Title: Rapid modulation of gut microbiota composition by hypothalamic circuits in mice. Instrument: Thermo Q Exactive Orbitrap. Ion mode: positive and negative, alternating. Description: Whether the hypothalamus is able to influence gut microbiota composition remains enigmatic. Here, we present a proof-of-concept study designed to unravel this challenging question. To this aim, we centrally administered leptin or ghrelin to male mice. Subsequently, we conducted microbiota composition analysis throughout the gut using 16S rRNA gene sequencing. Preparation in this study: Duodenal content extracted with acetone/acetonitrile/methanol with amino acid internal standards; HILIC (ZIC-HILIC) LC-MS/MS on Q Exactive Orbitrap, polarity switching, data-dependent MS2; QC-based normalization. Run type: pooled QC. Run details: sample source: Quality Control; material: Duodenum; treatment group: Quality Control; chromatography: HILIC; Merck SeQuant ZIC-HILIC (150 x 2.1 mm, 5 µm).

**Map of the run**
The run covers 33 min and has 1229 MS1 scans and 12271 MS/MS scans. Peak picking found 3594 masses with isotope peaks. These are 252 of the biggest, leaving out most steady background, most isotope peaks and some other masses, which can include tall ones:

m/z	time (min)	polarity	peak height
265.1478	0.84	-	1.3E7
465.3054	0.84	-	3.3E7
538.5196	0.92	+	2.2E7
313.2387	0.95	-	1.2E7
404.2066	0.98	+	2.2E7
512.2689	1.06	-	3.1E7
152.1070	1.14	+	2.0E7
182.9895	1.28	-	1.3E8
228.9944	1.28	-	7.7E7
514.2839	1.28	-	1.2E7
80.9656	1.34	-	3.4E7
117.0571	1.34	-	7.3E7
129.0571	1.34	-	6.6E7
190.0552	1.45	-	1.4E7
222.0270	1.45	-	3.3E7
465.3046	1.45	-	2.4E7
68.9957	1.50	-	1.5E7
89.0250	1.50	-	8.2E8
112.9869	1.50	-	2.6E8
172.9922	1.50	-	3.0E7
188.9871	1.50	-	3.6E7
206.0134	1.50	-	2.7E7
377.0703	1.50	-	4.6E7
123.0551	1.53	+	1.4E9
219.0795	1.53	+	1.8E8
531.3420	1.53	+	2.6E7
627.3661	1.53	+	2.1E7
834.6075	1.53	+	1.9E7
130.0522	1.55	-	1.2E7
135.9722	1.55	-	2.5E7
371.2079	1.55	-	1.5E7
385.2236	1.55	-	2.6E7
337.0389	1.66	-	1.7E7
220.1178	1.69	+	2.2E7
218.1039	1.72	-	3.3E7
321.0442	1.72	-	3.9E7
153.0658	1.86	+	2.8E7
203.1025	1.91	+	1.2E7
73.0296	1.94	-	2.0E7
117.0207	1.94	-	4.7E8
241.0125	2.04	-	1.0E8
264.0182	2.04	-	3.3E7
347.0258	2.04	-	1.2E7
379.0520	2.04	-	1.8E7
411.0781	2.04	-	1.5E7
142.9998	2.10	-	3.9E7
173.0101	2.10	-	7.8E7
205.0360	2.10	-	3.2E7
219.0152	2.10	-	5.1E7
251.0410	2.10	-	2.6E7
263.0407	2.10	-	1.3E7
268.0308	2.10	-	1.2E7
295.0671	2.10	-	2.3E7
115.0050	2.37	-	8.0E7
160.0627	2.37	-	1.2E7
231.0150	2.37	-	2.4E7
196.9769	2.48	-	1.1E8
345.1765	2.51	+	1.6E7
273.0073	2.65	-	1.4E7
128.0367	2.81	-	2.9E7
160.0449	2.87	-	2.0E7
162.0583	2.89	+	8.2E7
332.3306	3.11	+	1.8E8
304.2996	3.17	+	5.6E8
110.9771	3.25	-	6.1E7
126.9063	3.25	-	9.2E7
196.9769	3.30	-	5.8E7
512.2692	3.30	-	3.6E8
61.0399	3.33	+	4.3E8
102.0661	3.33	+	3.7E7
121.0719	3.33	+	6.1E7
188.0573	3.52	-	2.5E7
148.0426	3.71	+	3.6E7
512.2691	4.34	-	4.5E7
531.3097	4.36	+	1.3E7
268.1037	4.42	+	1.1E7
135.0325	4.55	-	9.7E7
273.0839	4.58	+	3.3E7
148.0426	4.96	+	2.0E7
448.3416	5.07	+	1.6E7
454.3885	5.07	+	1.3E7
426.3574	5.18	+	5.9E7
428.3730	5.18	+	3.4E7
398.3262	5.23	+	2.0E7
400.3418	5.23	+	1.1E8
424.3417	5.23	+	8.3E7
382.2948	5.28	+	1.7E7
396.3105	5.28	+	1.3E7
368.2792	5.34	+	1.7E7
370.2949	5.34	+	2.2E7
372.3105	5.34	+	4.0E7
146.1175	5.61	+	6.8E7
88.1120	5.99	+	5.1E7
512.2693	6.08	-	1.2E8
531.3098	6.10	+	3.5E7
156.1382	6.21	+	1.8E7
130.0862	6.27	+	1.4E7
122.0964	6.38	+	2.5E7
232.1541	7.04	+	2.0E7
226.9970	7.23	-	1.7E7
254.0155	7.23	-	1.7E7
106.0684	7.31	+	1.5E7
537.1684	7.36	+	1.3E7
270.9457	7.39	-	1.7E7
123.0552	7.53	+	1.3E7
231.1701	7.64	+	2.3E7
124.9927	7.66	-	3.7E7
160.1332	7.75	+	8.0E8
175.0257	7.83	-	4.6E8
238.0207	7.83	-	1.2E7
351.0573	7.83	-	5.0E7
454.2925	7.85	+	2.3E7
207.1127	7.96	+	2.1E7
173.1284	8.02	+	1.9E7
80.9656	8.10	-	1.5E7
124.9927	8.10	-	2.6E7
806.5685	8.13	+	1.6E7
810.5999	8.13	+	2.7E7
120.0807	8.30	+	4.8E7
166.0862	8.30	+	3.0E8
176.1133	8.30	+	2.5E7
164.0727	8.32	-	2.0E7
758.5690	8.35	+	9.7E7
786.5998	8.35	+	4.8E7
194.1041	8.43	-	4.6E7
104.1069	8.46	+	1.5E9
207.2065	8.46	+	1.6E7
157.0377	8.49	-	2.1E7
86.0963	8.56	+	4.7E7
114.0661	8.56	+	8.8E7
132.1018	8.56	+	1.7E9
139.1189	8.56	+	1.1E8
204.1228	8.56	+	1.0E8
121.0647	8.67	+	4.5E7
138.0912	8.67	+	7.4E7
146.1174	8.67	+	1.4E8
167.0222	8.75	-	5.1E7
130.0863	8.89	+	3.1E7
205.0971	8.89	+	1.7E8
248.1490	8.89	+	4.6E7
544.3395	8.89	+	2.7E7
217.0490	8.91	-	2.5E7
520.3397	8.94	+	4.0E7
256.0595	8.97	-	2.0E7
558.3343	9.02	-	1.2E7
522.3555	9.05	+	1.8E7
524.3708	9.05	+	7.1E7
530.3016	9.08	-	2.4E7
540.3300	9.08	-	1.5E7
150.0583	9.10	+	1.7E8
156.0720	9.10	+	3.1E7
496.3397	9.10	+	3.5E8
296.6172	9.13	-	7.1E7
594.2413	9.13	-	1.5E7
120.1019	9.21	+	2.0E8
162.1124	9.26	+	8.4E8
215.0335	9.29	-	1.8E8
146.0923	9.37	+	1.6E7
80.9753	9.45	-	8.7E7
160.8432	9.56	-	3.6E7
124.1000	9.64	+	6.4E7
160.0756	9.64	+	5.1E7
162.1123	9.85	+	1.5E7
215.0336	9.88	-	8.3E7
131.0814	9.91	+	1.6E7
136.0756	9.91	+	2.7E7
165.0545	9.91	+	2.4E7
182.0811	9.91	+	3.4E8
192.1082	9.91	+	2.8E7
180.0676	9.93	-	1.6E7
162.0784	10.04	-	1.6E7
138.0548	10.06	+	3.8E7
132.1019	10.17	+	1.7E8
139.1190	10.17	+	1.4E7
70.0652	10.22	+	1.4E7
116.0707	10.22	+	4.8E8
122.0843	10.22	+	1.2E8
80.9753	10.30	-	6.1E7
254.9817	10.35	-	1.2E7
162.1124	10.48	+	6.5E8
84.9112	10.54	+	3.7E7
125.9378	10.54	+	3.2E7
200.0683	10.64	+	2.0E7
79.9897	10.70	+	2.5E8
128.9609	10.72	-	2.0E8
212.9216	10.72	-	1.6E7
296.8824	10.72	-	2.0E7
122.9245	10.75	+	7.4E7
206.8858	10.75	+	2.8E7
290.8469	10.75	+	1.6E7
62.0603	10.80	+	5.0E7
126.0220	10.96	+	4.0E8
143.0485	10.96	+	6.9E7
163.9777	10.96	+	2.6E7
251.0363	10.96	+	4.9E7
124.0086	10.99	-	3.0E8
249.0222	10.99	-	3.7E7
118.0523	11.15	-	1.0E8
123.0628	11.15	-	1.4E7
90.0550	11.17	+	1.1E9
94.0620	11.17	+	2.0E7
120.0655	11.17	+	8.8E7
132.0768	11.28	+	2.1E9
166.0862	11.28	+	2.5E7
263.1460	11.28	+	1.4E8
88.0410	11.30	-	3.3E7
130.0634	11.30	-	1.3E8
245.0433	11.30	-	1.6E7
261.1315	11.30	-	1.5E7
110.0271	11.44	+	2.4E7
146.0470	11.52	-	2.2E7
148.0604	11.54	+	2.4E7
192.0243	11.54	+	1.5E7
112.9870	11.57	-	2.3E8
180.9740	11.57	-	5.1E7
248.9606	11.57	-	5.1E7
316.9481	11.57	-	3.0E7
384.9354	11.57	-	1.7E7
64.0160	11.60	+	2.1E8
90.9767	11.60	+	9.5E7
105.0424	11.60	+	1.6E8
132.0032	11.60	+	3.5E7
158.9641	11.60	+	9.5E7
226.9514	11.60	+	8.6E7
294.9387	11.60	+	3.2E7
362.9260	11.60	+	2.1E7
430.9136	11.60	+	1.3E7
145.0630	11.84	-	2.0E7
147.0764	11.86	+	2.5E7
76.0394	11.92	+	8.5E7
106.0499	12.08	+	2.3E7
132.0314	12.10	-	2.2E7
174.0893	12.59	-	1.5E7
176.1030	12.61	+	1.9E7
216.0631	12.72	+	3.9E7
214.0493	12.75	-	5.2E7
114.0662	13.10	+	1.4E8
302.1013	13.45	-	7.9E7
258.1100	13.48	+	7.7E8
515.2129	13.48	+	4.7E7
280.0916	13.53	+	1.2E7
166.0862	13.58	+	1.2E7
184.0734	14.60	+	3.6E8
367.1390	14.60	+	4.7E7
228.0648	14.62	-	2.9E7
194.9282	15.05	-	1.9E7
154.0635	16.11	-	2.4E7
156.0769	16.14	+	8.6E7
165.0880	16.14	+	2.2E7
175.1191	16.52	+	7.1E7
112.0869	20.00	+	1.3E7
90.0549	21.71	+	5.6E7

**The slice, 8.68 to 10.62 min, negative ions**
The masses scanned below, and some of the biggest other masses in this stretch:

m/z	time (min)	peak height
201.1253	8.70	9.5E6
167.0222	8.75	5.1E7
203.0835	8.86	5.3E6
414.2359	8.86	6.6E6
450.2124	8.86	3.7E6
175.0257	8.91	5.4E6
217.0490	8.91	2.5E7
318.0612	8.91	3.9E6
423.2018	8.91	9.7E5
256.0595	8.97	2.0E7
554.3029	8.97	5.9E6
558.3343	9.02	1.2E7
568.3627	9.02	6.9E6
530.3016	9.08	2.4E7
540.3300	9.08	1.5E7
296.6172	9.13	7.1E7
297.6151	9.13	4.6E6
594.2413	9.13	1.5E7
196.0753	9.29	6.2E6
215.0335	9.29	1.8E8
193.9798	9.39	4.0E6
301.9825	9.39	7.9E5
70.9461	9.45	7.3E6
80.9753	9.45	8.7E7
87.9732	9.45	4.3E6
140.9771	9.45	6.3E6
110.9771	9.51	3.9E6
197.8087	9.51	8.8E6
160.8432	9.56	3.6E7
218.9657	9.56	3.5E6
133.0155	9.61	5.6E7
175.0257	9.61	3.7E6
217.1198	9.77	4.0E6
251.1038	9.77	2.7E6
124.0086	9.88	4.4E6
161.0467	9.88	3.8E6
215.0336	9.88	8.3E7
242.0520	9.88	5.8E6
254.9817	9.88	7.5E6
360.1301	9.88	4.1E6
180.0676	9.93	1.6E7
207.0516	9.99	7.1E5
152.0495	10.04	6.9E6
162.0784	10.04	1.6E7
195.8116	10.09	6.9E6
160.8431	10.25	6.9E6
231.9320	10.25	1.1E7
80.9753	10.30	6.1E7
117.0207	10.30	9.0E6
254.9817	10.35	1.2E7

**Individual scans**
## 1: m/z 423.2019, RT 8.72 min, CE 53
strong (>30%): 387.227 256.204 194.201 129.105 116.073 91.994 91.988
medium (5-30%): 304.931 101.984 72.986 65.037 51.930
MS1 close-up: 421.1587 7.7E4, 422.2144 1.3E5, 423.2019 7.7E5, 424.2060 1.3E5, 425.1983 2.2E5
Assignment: The ion is C17H32ClN4O6-. A better scan would help confirm this. Much of the strong signal is not assigned to this ion.

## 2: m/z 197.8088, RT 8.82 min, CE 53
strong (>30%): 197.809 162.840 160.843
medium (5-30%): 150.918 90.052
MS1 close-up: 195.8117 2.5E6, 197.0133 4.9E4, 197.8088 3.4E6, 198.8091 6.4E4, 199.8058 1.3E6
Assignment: Likely inorganic or metal-containing ion. (p = 0.65)

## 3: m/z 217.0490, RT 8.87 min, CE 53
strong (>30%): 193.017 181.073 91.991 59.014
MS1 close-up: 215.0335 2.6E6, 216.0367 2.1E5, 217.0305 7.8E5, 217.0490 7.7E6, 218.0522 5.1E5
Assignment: [M+Cl]- of C6H14O6; probably Mannitol, OCC(O)C(O)C(O)C(O)CO or a near isomer. (p = 0.72).
Assigned peaks:
  59.014 C2H3O2-
  181.073 C6H13O6- loss of HCl

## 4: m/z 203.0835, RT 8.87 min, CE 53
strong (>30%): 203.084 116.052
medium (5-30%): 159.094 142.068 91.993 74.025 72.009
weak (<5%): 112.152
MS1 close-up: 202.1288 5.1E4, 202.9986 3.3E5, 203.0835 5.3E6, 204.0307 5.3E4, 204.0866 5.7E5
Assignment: Fragments with one fitting formula: 72.009 C2H2NO2-.

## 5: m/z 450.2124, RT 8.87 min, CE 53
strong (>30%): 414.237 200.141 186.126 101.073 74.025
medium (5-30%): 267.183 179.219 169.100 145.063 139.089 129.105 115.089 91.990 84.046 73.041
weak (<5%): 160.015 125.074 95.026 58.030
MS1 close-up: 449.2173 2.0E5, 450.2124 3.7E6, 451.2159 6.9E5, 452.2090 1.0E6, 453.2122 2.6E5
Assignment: C18H33ClN5O6-; most likely C18H33N5O6 as [M+Cl]-. No structure assigned. (p = 0.95). Likely class: Polypeptides.
Assigned peaks:
  73.041 C2H5N2O-
  74.025 C2H4NO2-
  84.046 C4H6NO-
  91.990 C2H3ClNO-
  95.026 C3H8ClO-
  101.073 C4H9N2O-
  139.089 C7H11N2O-
  145.063 C5H9N2O3-
  186.126 C8H16N3O2-
  200.141 C9H18N3O2-
  267.183 C13H23N4O2- loss of C5H10ClNO4
  414.237 C18H32N5O6- loss of HCl
Structure candidates for C18H33N5O6 [M+Cl]-, most likely first:
  CCC(C)C(N)C(=O)NCC(=O)NC(C(=O)NC(C)C(=O)NCC(=O)O)C(C)C 0.10
  CC(C)CC(N)C(=O)NCC(=O)NC(C(=O)NC(C)C(=O)NCC(=O)O)C(C)C (in silico) 0.08
  none of these 0.82

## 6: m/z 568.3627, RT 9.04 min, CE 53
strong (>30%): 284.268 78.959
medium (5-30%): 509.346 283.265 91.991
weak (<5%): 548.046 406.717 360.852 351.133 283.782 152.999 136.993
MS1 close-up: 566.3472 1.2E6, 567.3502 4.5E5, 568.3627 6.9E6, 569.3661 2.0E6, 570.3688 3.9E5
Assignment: Probably LPC 18:0, C26H54NO7P, as [M+HCOO]-. (p = 0.89).
Assigned peaks:
  78.959 O3P-
  283.265 C18H35O2-

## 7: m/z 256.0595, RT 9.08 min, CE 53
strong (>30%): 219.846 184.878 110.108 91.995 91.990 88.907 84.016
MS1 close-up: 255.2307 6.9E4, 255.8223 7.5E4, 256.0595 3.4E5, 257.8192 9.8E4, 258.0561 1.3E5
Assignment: Likely inorganic or metal-containing ion. A better scan would help confirm this. (p = 0.78)

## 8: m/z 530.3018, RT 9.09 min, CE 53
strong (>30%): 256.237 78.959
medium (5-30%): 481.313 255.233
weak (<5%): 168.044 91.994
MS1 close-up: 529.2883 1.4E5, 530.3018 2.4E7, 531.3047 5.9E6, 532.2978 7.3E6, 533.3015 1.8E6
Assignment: Tentatively the lipid LPC 16:0 (C24H50NO7P, [M+Cl]-). (p = 0.68).
Assigned peaks:
  255.233 C16H31O2-

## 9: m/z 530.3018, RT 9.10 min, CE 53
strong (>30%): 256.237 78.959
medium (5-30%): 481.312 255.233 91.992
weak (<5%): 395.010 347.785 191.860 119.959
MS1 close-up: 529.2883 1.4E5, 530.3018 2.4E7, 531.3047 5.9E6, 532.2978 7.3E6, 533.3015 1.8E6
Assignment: Tentatively the lipid LPC 16:0 (C24H50NO7P, [M+Cl]-). (p = 0.68).
Assigned peaks:
  255.233 C16H31O2-

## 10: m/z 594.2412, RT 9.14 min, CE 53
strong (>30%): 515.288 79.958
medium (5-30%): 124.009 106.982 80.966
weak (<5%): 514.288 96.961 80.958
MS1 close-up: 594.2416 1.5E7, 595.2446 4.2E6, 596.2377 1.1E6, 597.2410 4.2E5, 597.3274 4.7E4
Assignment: C26H44NO10S2-; most likely C26H45NO10S2 as [M-H]-. No structure assigned. (p = 0.79). Likely class: Steroids and steroid derivatives.
Assigned peaks:
  80.966 HO3S-
  515.288 C26H43O10- loss of HNS2
Structure candidates for C26H45NO10S2 [M-H]-, most likely first:
  3-Sulfocholyltaurine, CC(CCC(=O)NCCS(=O)(=O)O)C1CCC2C3C(O)CC4CC(OS(=O)(=O)O)CCC4(C)C3CC(O)C12C 0.08
  CC(CCC(=O)NCCS(=O)(=O)O)C1CCC2C3C(OS(=O)(=O)O)C(O)C4CC(O)CCC4(C)C3CCC12C 0.06
  none of these 0.86

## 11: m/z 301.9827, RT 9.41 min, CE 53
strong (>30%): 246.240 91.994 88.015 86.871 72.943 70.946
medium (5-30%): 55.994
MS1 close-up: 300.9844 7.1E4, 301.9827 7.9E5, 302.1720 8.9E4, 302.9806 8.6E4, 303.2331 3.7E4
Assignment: Likely inorganic or metal-containing ion. A better scan would help confirm this. (p = 0.78)

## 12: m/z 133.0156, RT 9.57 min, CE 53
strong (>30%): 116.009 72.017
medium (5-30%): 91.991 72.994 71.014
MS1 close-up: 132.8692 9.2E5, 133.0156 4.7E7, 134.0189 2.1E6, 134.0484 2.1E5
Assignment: Best ion formula, uncertain: C5HN4O-. A better scan would help confirm this. Much of the strong signal is not assigned to this ion.

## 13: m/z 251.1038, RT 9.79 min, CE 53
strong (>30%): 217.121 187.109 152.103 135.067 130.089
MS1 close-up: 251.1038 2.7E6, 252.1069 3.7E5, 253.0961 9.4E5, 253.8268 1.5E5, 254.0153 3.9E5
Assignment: Best ion formula, uncertain: C12H15N2O4-. Much of the strong signal is not assigned to this ion.

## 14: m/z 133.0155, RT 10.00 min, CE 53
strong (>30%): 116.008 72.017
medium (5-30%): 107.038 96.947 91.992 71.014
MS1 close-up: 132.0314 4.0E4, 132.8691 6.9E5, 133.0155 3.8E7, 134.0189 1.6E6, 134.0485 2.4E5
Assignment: Best ion formula, uncertain: C5HN4O-. A better scan would help confirm this. Much of the strong signal is not assigned to this ion.

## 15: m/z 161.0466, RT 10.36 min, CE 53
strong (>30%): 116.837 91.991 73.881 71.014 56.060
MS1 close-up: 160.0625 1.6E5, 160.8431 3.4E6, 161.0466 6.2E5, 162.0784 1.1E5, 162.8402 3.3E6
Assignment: Best ion formula, uncertain: C7H5N4O-. This ion alone may not settle the call. The spectrum may be mixed.

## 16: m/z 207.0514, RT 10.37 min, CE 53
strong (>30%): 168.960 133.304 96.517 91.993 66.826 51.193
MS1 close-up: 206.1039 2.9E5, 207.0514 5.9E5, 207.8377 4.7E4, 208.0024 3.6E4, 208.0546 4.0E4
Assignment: Best ion formula, uncertain: C7H11O7-. A better scan would help confirm this. Much of the strong signal is not assigned to this ion.

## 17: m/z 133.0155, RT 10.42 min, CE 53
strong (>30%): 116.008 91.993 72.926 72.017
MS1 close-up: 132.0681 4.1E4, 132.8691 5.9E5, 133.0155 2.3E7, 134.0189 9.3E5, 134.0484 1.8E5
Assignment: Best ion formula, uncertain: C5HN4O-. A better scan would help confirm this. Much of the strong signal is not assigned to this ion.

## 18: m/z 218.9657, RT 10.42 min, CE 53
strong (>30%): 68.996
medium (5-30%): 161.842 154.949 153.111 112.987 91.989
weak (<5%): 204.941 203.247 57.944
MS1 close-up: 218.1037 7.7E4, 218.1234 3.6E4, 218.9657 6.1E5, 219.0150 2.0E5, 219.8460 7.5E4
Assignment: C3H2ClF6O2-; most likely C3H2F6O2 as [M+Cl]-. No structure assigned. (p = 0.83).
Assigned peaks:
  68.996 CF3- loss of C2H2ClF3O2
Structure candidates for C3H2F6O2 [M+Cl]-, most likely first:
  1,1,1,3,3,3-hexafluoropropane-2,2-diol, OC(O)(C(F)(F)F)C(F)(F)F 0.57
  none of these 0.43

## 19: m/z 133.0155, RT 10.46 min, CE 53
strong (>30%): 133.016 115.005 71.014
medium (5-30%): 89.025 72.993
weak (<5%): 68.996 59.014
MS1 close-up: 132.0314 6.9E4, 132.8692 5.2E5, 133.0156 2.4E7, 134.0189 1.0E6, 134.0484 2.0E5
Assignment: Best ion formula, uncertain: C5HN4O-. A better scan would help confirm this.

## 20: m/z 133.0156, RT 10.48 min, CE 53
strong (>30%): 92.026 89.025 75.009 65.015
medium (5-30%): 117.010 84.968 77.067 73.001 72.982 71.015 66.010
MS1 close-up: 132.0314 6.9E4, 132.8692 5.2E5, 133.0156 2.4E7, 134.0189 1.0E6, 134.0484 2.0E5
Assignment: C4H5O5-; most likely C4H6O5 as [M-H]-. No structure assigned. Much of the strong signal is not assigned to this ion.

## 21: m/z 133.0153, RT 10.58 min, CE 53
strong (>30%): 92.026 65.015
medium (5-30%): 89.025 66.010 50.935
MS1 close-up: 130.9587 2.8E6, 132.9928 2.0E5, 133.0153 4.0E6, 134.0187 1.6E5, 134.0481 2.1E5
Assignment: Best ion formula, uncertain: C5HN4O-. Much of the strong signal is not assigned to this ion.

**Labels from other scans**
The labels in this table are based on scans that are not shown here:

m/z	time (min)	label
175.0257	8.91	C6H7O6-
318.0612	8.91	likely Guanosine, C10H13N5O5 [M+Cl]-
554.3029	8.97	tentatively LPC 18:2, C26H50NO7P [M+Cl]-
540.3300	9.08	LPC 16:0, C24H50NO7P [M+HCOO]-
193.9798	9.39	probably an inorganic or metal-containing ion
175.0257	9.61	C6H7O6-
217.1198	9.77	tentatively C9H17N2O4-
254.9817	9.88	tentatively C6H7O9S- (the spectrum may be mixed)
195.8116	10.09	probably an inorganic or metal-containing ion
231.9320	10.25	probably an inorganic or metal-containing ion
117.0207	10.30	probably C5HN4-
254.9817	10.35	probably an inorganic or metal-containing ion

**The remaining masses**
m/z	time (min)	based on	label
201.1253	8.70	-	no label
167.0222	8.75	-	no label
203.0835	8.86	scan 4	no label
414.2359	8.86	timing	probably [M-H]- of the molecule that gives 450.2124 (C18H33N5O6)
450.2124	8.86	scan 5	probably C18H33N5O6 [M+Cl]-
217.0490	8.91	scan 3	likely Mannitol or an isomer, C6H14O6 [M+Cl]-
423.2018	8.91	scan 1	probably C17H32ClN4O6- (the spectrum may be mixed)
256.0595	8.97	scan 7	probably an inorganic or metal-containing ion
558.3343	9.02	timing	probably [M+Cl]- of the molecule that gives 568.3627 (likely LPC 18:0)
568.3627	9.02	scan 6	likely LPC 18:0, C26H54NO7P [M+HCOO]-
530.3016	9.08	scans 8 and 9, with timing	probably [M+Cl]- of the molecule that gives 540.3300 (LPC 16:0)
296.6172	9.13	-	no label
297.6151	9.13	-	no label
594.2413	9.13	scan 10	probably C26H45NO10S2 [M-H]-
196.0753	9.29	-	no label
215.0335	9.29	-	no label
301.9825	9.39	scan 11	probably an inorganic or metal-containing ion
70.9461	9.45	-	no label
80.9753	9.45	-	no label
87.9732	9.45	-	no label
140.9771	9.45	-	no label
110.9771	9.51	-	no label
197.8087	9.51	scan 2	probably an inorganic or metal-containing ion
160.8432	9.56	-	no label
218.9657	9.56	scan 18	probably C3H2F6O2 [M+Cl]-
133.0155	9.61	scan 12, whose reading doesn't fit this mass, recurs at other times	no label (perhaps background, or a peak's tail)
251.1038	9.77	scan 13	tentatively C12H15N2O4- (the spectrum may be mixed)
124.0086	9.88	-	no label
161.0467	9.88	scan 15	tentatively C7H5N4O- (the spectrum may be mixed)
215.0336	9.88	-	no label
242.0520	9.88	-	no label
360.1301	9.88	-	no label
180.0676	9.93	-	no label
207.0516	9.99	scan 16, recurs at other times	tentatively C7H11O7- (the spectrum may be mixed) (perhaps background, or a peak's tail)
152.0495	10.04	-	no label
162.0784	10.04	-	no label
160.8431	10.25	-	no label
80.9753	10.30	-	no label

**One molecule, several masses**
- At 8.86 min, 2 masses probably come from one molecule, C18H33N5O6: 450.2124 [M+Cl]- and 414.2359 [M-H]-.
- At 9.02 min, 2 masses probably come from one molecule, likely LPC 18:0 (C26H54NO7P): 568.3627 [M+HCOO]- and 558.3343 [M+Cl]-.
- At 9.08 min, 2 masses probably come from one molecule, LPC 16:0 (C24H50NO7P): 540.3300 [M+HCOO]- and 530.3016 [M+Cl]-.